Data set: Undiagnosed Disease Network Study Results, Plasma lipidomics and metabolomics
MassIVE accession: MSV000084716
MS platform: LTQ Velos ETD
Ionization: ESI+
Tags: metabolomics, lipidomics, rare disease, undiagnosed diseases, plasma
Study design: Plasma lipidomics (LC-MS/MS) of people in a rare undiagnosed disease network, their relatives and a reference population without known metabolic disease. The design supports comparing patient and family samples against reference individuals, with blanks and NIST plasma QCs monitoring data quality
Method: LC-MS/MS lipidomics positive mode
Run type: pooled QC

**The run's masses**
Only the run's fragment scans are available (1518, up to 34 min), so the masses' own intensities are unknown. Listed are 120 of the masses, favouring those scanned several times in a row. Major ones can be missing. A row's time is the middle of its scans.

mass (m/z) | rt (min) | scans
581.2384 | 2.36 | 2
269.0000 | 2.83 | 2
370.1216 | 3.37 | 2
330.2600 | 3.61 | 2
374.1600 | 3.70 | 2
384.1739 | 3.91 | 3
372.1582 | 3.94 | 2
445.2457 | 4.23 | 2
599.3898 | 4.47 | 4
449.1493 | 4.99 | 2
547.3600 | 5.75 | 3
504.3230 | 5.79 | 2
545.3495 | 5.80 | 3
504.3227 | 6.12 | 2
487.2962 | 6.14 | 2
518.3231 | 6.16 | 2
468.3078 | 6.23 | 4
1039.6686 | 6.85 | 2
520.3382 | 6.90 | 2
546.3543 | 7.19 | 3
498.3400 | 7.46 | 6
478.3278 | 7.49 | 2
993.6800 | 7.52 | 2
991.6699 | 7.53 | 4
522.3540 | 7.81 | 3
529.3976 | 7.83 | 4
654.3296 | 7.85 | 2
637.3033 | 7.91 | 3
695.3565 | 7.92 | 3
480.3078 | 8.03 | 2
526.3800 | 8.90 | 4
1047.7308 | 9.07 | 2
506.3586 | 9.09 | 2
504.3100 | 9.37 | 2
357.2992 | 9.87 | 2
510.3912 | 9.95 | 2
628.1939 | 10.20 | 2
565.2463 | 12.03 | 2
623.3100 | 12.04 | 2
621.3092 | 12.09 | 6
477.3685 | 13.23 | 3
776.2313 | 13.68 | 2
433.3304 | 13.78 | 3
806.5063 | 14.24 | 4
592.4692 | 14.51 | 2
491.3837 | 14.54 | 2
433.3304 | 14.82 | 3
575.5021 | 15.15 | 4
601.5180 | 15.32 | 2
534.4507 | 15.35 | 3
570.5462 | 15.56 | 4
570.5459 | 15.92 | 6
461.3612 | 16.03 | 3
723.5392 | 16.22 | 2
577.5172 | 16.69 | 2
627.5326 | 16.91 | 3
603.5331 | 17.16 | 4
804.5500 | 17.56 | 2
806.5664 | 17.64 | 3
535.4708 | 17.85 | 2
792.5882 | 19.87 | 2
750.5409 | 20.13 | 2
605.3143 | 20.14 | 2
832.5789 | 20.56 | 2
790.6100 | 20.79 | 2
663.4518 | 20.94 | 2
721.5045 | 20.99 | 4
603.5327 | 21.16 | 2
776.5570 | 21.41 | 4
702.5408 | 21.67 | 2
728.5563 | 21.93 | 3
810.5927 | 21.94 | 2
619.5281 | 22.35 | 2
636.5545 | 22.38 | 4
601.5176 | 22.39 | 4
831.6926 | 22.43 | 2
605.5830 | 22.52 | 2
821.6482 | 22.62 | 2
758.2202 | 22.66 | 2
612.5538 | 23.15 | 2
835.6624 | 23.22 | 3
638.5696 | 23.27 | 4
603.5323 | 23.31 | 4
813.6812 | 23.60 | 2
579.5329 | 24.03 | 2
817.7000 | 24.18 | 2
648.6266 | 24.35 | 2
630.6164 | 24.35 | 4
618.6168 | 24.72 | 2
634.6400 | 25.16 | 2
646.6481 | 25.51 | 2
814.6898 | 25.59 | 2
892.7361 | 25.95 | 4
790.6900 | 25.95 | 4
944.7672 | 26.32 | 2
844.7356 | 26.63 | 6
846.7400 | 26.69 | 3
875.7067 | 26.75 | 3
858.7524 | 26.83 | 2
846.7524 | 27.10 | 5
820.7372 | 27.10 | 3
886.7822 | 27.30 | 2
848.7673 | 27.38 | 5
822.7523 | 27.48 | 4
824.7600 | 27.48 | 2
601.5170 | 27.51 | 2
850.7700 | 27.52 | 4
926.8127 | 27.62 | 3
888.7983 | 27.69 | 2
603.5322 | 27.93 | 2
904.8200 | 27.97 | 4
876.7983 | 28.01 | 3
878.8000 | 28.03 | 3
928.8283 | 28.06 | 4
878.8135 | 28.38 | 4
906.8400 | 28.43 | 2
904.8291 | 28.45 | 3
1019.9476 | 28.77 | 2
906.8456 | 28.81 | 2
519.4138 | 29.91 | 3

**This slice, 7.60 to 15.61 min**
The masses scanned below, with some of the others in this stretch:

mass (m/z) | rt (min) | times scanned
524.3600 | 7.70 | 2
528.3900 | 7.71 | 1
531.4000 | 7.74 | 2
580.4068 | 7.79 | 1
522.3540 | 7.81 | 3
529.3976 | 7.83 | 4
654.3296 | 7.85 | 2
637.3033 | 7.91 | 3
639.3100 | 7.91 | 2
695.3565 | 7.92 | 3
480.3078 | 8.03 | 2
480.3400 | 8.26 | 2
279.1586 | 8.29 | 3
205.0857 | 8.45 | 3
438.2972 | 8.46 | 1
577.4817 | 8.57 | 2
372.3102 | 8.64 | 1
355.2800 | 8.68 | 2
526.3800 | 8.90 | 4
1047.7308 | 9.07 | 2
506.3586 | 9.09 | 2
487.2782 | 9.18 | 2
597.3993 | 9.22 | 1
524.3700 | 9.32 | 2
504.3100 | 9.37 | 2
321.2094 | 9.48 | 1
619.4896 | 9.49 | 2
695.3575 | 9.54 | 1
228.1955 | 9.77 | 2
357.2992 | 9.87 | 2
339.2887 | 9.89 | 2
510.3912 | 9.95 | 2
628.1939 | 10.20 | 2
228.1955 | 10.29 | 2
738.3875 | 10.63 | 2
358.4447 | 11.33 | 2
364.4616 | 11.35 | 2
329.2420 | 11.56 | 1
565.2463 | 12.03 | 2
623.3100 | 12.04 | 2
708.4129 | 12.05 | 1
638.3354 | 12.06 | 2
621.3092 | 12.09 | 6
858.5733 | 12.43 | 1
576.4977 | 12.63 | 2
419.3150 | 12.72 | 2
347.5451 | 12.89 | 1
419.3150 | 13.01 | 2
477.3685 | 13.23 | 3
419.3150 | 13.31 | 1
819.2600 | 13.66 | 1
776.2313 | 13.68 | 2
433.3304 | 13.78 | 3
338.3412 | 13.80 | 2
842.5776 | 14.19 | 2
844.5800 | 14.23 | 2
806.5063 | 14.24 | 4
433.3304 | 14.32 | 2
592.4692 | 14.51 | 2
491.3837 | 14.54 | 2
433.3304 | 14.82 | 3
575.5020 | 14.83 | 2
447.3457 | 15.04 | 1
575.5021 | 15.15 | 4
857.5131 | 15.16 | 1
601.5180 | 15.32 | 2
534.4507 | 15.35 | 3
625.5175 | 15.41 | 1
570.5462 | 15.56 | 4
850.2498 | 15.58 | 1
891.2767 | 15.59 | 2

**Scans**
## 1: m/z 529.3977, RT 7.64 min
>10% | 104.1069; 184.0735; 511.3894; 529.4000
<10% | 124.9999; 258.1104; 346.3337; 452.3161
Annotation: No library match. Formula candidates: C32H53N2O4+, score 0.71; C25H58N2O7P+, score 0.26. Top candidate: [M+H]+ of C32H52N2O4. Under C32H53N2O4+: fragment formulas: 511.3894 C32H51N2O3+, 104.1069 C5H14NO+. Mass differences fit H2O to 511.3894.

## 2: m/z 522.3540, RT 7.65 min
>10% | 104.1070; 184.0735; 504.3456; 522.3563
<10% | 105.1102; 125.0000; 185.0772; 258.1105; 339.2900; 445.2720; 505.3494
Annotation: Level 3: LPC 18:1 | C26H52NO7P | [M+H]+.
Annotated peaks:
522.3563: precursor
504.3456: C26H51NO6P+ (loss of H2O)
184.0735: C5H15NO4P+
104.1070: C5H14NO+

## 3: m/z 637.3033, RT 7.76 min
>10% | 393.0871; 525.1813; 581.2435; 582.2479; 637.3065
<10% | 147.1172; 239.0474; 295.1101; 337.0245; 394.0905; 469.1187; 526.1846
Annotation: Ion formula probably C33H51O8P2+.
Chance of each structure for C33H50O8P2 [M+H]+:
CC(C)(C)c1ccc(OP2(=O)OCC3(CO2)COP(=O)(Oc2ccc(C(C)(C)C)cc2C(C)(C)C)OC3)c(C(C)(C)C)c1, p=0.47
none of these, p=0.53
Annotated peaks:
637.3065: precursor
581.2435: C29H43O8P2+ (loss of C4H8)
525.1813: C25H35O8P2+
469.1187: C21H27O8P2+
393.0871: C15H23O8P2+

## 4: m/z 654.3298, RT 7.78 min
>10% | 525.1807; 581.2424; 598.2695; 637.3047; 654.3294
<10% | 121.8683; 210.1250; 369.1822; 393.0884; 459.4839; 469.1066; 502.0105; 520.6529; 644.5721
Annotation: Ion formula probably C33H54NO8P2+.
Chance of each structure for C33H50O8P2 [M+NH4]+:
CC(C)(C)c1ccc(OP2(=O)OCC3(CO2)COP(=O)(Oc2ccc(C(C)(C)C)cc2C(C)(C)C)OC3)c(C(C)(C)C)c1, p=0.33
none of these, p=0.67
Annotated peaks:
654.3294: precursor
637.3047: C33H51O8P2+ (loss of NH3)
598.2695: C29H46NO8P2+ (loss of C4H8)
581.2424: C29H43O8P2+ (loss of C4H11N)
525.1807: C25H35O8P2+
369.1822: C19H30O5P+

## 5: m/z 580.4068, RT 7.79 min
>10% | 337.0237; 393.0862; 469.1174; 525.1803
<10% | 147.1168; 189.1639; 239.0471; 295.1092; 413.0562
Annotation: Ion formula probably C28H59N3O7P+. A better scan would help confirm this. Much of the strong signal is not assigned to this ion.

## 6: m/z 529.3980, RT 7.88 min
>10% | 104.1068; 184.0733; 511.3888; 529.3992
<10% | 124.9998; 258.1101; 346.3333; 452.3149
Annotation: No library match. Formula candidates: C25H58N2O7P+, score 0.21. Mass differences fit H2O to 511.3888. Small ions: 104.1068 C5H14NO+. Possible markers: 104.1068 (choline).

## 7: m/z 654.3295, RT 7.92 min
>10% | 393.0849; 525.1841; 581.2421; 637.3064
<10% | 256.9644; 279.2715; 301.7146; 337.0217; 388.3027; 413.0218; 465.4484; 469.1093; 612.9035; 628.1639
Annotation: Ion formula probably C33H54NO8P2+.
Chance of each structure for C33H50O8P2 [M+NH4]+:
CC(C)(C)c1ccc(OP2(=O)OCC3(CO2)COP(=O)(Oc2ccc(C(C)(C)C)cc2C(C)(C)C)OC3)c(C(C)(C)C)c1, p=0.33
none of these, p=0.67
Annotated peaks:
637.3064: C33H51O8P2+ (loss of NH3)
581.2421: C29H43O8P2+ (loss of C4H11N)
393.0849: C15H23O8P2+

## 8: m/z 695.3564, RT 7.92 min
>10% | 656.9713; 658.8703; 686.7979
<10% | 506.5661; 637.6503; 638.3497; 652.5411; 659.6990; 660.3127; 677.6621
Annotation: Ion formula probably C35H57N2O8P2+. Another ion of the same compound would help confirm this. Much of the strong signal is not assigned to this ion.

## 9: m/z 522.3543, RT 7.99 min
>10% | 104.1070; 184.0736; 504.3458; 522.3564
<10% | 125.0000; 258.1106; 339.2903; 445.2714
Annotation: Level 3: LPC 18:1 | C26H52NO7P | [M+H]+.
Annotated peaks:
522.3564: precursor
504.3458: C26H51NO6P+ (loss of H2O)
184.0736: C5H15NO4P+
104.1070: C5H14NO+

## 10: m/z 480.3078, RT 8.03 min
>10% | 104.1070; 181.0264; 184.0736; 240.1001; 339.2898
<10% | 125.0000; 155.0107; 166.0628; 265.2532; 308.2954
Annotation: The ion is C23H47NO7P+. Likely class: Glycerophospholipids.
Annotated peaks:
339.2898: C21H39O3+
308.2954: C20H38NO+
240.1001: C8H19NO5P+
184.0736: C5H15NO4P+
181.0264: C5H10O5P+
155.0107: C3H8O5P+
125.0000: C2H6O4P+
104.1070: C5H14NO+

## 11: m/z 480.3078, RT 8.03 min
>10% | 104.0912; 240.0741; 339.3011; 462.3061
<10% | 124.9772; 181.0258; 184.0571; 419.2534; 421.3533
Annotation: Ion formula probably C23H47NO7P+. A better scan would help confirm this. Much of the strong signal is not assigned to this ion.

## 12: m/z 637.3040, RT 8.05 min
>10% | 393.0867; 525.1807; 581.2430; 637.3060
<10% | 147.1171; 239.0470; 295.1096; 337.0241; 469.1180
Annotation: Ion formula probably C33H51O8P2+. Another ion of the same compound would help confirm this.
Annotated peaks:
637.3060: precursor
581.2430: C29H43O8P2+ (loss of C4H8)
525.1807: C25H35O8P2+
469.1180: C21H27O8P2+
393.0867: C15H23O8P2+
337.0241: C11H15O8P2+

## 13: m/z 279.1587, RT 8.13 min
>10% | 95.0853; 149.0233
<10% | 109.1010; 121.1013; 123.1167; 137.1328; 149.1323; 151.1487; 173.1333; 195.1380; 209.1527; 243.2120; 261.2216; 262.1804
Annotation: Tentatively Dibutyl phthalate, CCCCOC(=O)c1ccccc1C(=O)OCCCC or a related isomer (C16H22O4, [M+H]+). Likely class: Benzene and substituted derivatives.
Annotated peaks:
149.0233: C8H5O3+
137.1328: C10H17+
123.1167: C9H15+
109.1010: C8H13+
95.0853: C7H11+

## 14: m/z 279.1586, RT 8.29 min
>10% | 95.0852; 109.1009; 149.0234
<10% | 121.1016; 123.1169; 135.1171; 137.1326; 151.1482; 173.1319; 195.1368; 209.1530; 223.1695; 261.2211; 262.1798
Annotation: C16H23O4+; most likely C16H22O4 as [M+H]+. No structure assigned. Likely class: Benzene and substituted derivatives.
Annotated peaks:
149.0234: C8H5O3+
137.1326: C10H17+
123.1169: C9H15+
109.1009: C8H13+
95.0852: C7H11+

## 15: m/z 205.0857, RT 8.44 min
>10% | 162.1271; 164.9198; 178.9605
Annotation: Likely inorganic or metal-containing ion. A better scan would help confirm this.

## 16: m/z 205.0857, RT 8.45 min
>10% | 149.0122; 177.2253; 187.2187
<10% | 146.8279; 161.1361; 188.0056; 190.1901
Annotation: Ion formula probably C12H13O3+. A better scan would help confirm this. Much of the strong signal is not assigned to this ion.

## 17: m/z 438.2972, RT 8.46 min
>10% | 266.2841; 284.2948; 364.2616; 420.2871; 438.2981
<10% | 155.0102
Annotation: Lipid LPE O-16:1 (C21H44NO6P, [M+H]+), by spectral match. Double-bond position and branching are not determined. (ether lysophosphatidylethanolamine).
Annotated peaks:
438.2981: precursor
420.2871: C21H43NO5P+ (loss of H2O)
364.2616: C18H39NO4P+ (loss of C3H6O2)
284.2948: C18H38NO+
266.2841: C18H36N+
155.0102: C3H8O5P+

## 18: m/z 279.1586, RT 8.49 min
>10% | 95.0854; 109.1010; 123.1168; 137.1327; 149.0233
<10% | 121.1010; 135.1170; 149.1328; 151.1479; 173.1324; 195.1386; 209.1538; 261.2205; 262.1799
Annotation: C16H23O4+; most likely C16H22O4 as [M+H]+. No structure assigned. Likely class: Benzene and substituted derivatives.
Annotated peaks:
209.1538: C13H21O2+ (loss of C3H2O2)
195.1386: C12H19O2+ (loss of C4H4O2)
173.1324: C13H17+
151.1479: C11H19+
149.0233: C8H5O3+
137.1327: C10H17+
135.1170: C10H15+
123.1168: C9H15+
109.1010: C8H13+
95.0854: C7H11+

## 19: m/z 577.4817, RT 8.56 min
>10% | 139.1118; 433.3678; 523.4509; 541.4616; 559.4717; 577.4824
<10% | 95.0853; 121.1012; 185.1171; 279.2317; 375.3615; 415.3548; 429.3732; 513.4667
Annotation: The ion is C36H65O5+.
Annotated peaks:
577.4824: precursor
559.4717: C36H63O4+ (loss of H2O)
541.4616: C36H61O3+ (loss of 2 H2O)
523.4509: C36H59O2+ (loss of 3 H2O)
513.4667: C35H61O2+ (loss of CH2O2 + H2O)
433.3678: C28H49O3+
429.3732: C29H49O2+
415.3548: C28H47O2+
375.3615: C26H47O+
279.2317: C18H31O2+
185.1171: C10H17O3+
139.1118: C9H15O+
121.1012: C9H13+
95.0853: C7H11+

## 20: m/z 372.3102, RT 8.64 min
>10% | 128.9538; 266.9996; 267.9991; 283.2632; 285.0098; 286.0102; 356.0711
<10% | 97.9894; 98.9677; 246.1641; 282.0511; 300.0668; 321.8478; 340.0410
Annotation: Ion formula probably C21H42NO4+. A better scan would help confirm this. Much of the strong signal is not assigned to this ion.

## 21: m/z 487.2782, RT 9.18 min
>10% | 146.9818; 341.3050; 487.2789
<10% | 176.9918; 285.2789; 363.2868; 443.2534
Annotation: C23H45NaO7P+; most likely C23H45O7P as [M+Na]+. No structure assigned. Likely class: Glycerophospholipids.
Chance of each structure for C23H45O7P [M+Na]+:
CCCCCCCCCCCCCCCCCC(=O)OCC(O)COP1(=O)OCCO1 (in silico), p=0.19
none of these, p=0.81
Annotated peaks:
487.2789: precursor
341.3050: C21H41O3+
146.9818: C2H5NaO4P+

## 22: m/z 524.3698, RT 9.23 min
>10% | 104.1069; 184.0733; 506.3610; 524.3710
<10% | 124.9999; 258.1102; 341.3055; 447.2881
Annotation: Fragments are those of a lysophosphatidylcholine. Mass fits LPC 18:0, C26H54NO7P, as [M+H]+.
Annotated peaks:
524.3710: precursor
506.3610: C26H53NO6P+ (loss of H2O)
184.0733: C5H15NO4P+
104.1069: C5H14NO+

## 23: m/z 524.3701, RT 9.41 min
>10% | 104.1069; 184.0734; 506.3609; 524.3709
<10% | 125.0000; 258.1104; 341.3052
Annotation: [M+H]+ of LPC 18:0, C26H54NO7P (rule-based lipid annotation).
Annotated peaks:
524.3709: precursor
506.3609: C26H53NO6P+ (loss of H2O)
184.0734: C5H15NO4P+
104.1069: C5H14NO+

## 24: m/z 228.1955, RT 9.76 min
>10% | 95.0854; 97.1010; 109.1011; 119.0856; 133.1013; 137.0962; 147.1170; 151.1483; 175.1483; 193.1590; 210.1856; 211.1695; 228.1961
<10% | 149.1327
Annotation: The ion is C13H26NO2+. Likely class: Fatty Acyls.
Annotated peaks:
228.1961: precursor
211.1695: C13H23O2+ (loss of NH3)
210.1856: C13H24NO+ (loss of H2O)
193.1590: C13H21O+ (loss of H2O + NH3)
175.1483: C13H19+ (loss of 2 H2O + NH3)
151.1483: C11H19+ (loss of C2H7NO2)
149.1327: C11H17+
147.1170: C11H15+
133.1013: C10H13+
119.0856: C9H11+
109.1011: C8H13+
97.1010: C7H13+
95.0854: C7H11+

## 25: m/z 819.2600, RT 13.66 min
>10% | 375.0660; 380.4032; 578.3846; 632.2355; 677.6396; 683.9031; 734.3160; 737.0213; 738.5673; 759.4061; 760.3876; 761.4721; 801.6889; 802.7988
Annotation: Ion formula probably C44H44NaO14+. Much of the strong signal is not assigned to this ion.

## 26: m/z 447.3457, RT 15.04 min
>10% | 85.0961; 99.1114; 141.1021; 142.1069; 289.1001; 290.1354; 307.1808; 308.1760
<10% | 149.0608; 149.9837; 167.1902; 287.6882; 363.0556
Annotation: Ion formula probably C28H47O4+. A better scan would help confirm this. Much of the strong signal is not assigned to this ion.

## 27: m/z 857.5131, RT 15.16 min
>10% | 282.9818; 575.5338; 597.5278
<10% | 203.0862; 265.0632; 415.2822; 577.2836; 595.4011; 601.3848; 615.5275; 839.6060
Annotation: C43H79NaO13P+; most likely C43H79O13P as [M+Na]+. No structure assigned. Likely class: Glycerophospholipids. A better scan would help confirm this.
Annotated peaks:
282.9818: C5H9NaO10P+

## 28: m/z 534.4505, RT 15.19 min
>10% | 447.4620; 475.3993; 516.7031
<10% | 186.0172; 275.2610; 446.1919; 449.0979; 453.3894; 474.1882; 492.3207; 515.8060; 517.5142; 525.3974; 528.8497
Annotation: Ion formula probably C33H60NO4+. A better scan would help confirm this. Much of the strong signal is not assigned to this ion.

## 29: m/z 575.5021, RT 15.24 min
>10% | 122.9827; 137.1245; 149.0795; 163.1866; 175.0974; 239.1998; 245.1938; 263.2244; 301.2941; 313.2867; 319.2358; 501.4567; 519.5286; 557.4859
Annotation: Ion formula probably C37H67O4+. A better scan would help confirm this. Much of the strong signal is not assigned to this ion.

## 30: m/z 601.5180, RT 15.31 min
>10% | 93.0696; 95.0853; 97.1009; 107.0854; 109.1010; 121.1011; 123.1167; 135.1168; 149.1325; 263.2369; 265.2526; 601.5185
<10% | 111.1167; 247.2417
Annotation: C39H69O4+; most likely C39H70O5 as [M+H-H2O]+. No structure assigned.
Annotated peaks:
601.5185: precursor
265.2526: C18H33O+
263.2369: C18H31O+
247.2417: C18H31+
149.1325: C11H17+
135.1168: C10H15+
123.1167: C9H15+
121.1011: C9H13+
111.1167: C8H15+
109.1010: C8H13+
107.0854: C8H11+
97.1009: C7H13+
95.0853: C7H11+
93.0696: C7H9+

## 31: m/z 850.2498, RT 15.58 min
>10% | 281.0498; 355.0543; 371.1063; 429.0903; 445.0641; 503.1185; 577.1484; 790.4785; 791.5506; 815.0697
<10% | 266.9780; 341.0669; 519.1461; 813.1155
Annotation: Likely siloxane background ion. A better scan would help confirm this.

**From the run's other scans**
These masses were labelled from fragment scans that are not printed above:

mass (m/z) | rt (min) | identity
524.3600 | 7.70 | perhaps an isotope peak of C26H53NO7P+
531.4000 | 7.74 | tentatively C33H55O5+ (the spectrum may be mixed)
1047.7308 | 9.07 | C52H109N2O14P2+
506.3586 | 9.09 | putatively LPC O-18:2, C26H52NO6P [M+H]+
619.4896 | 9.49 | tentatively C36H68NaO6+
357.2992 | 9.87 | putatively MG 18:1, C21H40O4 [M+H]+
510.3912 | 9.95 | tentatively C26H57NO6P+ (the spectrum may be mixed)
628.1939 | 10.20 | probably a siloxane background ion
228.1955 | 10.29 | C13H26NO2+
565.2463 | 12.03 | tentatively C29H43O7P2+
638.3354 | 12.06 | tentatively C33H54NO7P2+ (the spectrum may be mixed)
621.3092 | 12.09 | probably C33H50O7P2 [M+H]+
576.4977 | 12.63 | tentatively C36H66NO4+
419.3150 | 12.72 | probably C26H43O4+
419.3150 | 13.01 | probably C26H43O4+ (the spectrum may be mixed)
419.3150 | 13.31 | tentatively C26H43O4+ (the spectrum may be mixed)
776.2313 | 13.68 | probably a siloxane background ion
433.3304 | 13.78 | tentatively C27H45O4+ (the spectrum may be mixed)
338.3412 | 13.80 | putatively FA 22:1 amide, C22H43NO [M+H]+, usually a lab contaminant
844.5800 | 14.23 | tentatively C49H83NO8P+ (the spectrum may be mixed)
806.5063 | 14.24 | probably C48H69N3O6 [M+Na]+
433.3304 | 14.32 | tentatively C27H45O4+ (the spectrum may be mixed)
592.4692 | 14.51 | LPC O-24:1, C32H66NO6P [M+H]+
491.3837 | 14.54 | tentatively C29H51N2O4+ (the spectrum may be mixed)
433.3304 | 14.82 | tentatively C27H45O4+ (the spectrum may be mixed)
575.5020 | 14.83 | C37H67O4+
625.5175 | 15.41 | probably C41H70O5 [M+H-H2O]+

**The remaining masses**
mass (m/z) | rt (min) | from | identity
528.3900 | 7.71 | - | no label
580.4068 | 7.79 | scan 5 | tentatively C28H59N3O7P+ (the spectrum may be mixed)
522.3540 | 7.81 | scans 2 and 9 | LPC 18:1, C26H52NO7P [M+H]+
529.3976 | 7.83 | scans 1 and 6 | no label
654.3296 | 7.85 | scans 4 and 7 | tentatively C33H54NO8P2+
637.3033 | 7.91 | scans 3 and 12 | tentatively C33H51O8P2+
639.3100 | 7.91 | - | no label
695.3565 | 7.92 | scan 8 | tentatively C35H57N2O8P2+ (the spectrum may be mixed)
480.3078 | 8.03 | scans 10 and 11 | C23H47NO7P+
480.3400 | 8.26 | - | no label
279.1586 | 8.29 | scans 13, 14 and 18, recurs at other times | tentatively Dibutyl phthalate or an isomer, C16H22O4 [M+H]+, usually a lab contaminant (perhaps background, or a peak's tail)
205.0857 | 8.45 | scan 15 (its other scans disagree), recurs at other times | probably an inorganic or metal-containing ion (perhaps background, or a peak's tail)
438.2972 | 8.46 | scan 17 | putatively LPE O-16:1, C21H44NO6P [M+H]+
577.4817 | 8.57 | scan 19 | C36H65O5+
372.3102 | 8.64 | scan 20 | tentatively C21H42NO4+ (the spectrum may be mixed)
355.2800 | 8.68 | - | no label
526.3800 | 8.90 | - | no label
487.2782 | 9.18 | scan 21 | probably C23H45O7P [M+Na]+
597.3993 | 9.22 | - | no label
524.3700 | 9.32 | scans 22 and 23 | LPC 18:0, C26H54NO7P [M+H]+
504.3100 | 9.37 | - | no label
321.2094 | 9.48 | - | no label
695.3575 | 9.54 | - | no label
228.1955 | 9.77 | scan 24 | C13H26NO2+
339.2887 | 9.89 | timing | probably [M+H-H2O]+ of the molecule that gives 357.2992 (putatively MG 18:1)
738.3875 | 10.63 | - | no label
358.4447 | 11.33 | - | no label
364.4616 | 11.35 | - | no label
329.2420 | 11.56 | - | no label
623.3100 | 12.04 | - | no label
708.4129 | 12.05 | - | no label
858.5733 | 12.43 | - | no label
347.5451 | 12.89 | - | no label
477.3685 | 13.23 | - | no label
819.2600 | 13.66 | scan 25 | tentatively C44H44NaO14+ (the spectrum may be mixed)
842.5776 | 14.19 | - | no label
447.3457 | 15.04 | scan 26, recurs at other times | tentatively C28H47O4+ (the spectrum may be mixed) (perhaps background, or a peak's tail)
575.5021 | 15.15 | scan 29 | tentatively C37H67O4+ (the spectrum may be mixed)
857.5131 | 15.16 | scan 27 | probably C43H79O13P [M+Na]+
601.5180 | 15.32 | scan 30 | probably C39H70O5 [M+H-H2O]+
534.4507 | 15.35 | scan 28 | tentatively C33H60NO4+ (the spectrum may be mixed)
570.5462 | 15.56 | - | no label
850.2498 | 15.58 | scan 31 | probably a siloxane background ion
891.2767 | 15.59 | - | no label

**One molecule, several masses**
- At 9.87 min, 2 masses probably come from one molecule, putatively MG 18:1 (C21H40O4): 357.2992 [M+H]+ and 339.2887 [M+H-H2O]+.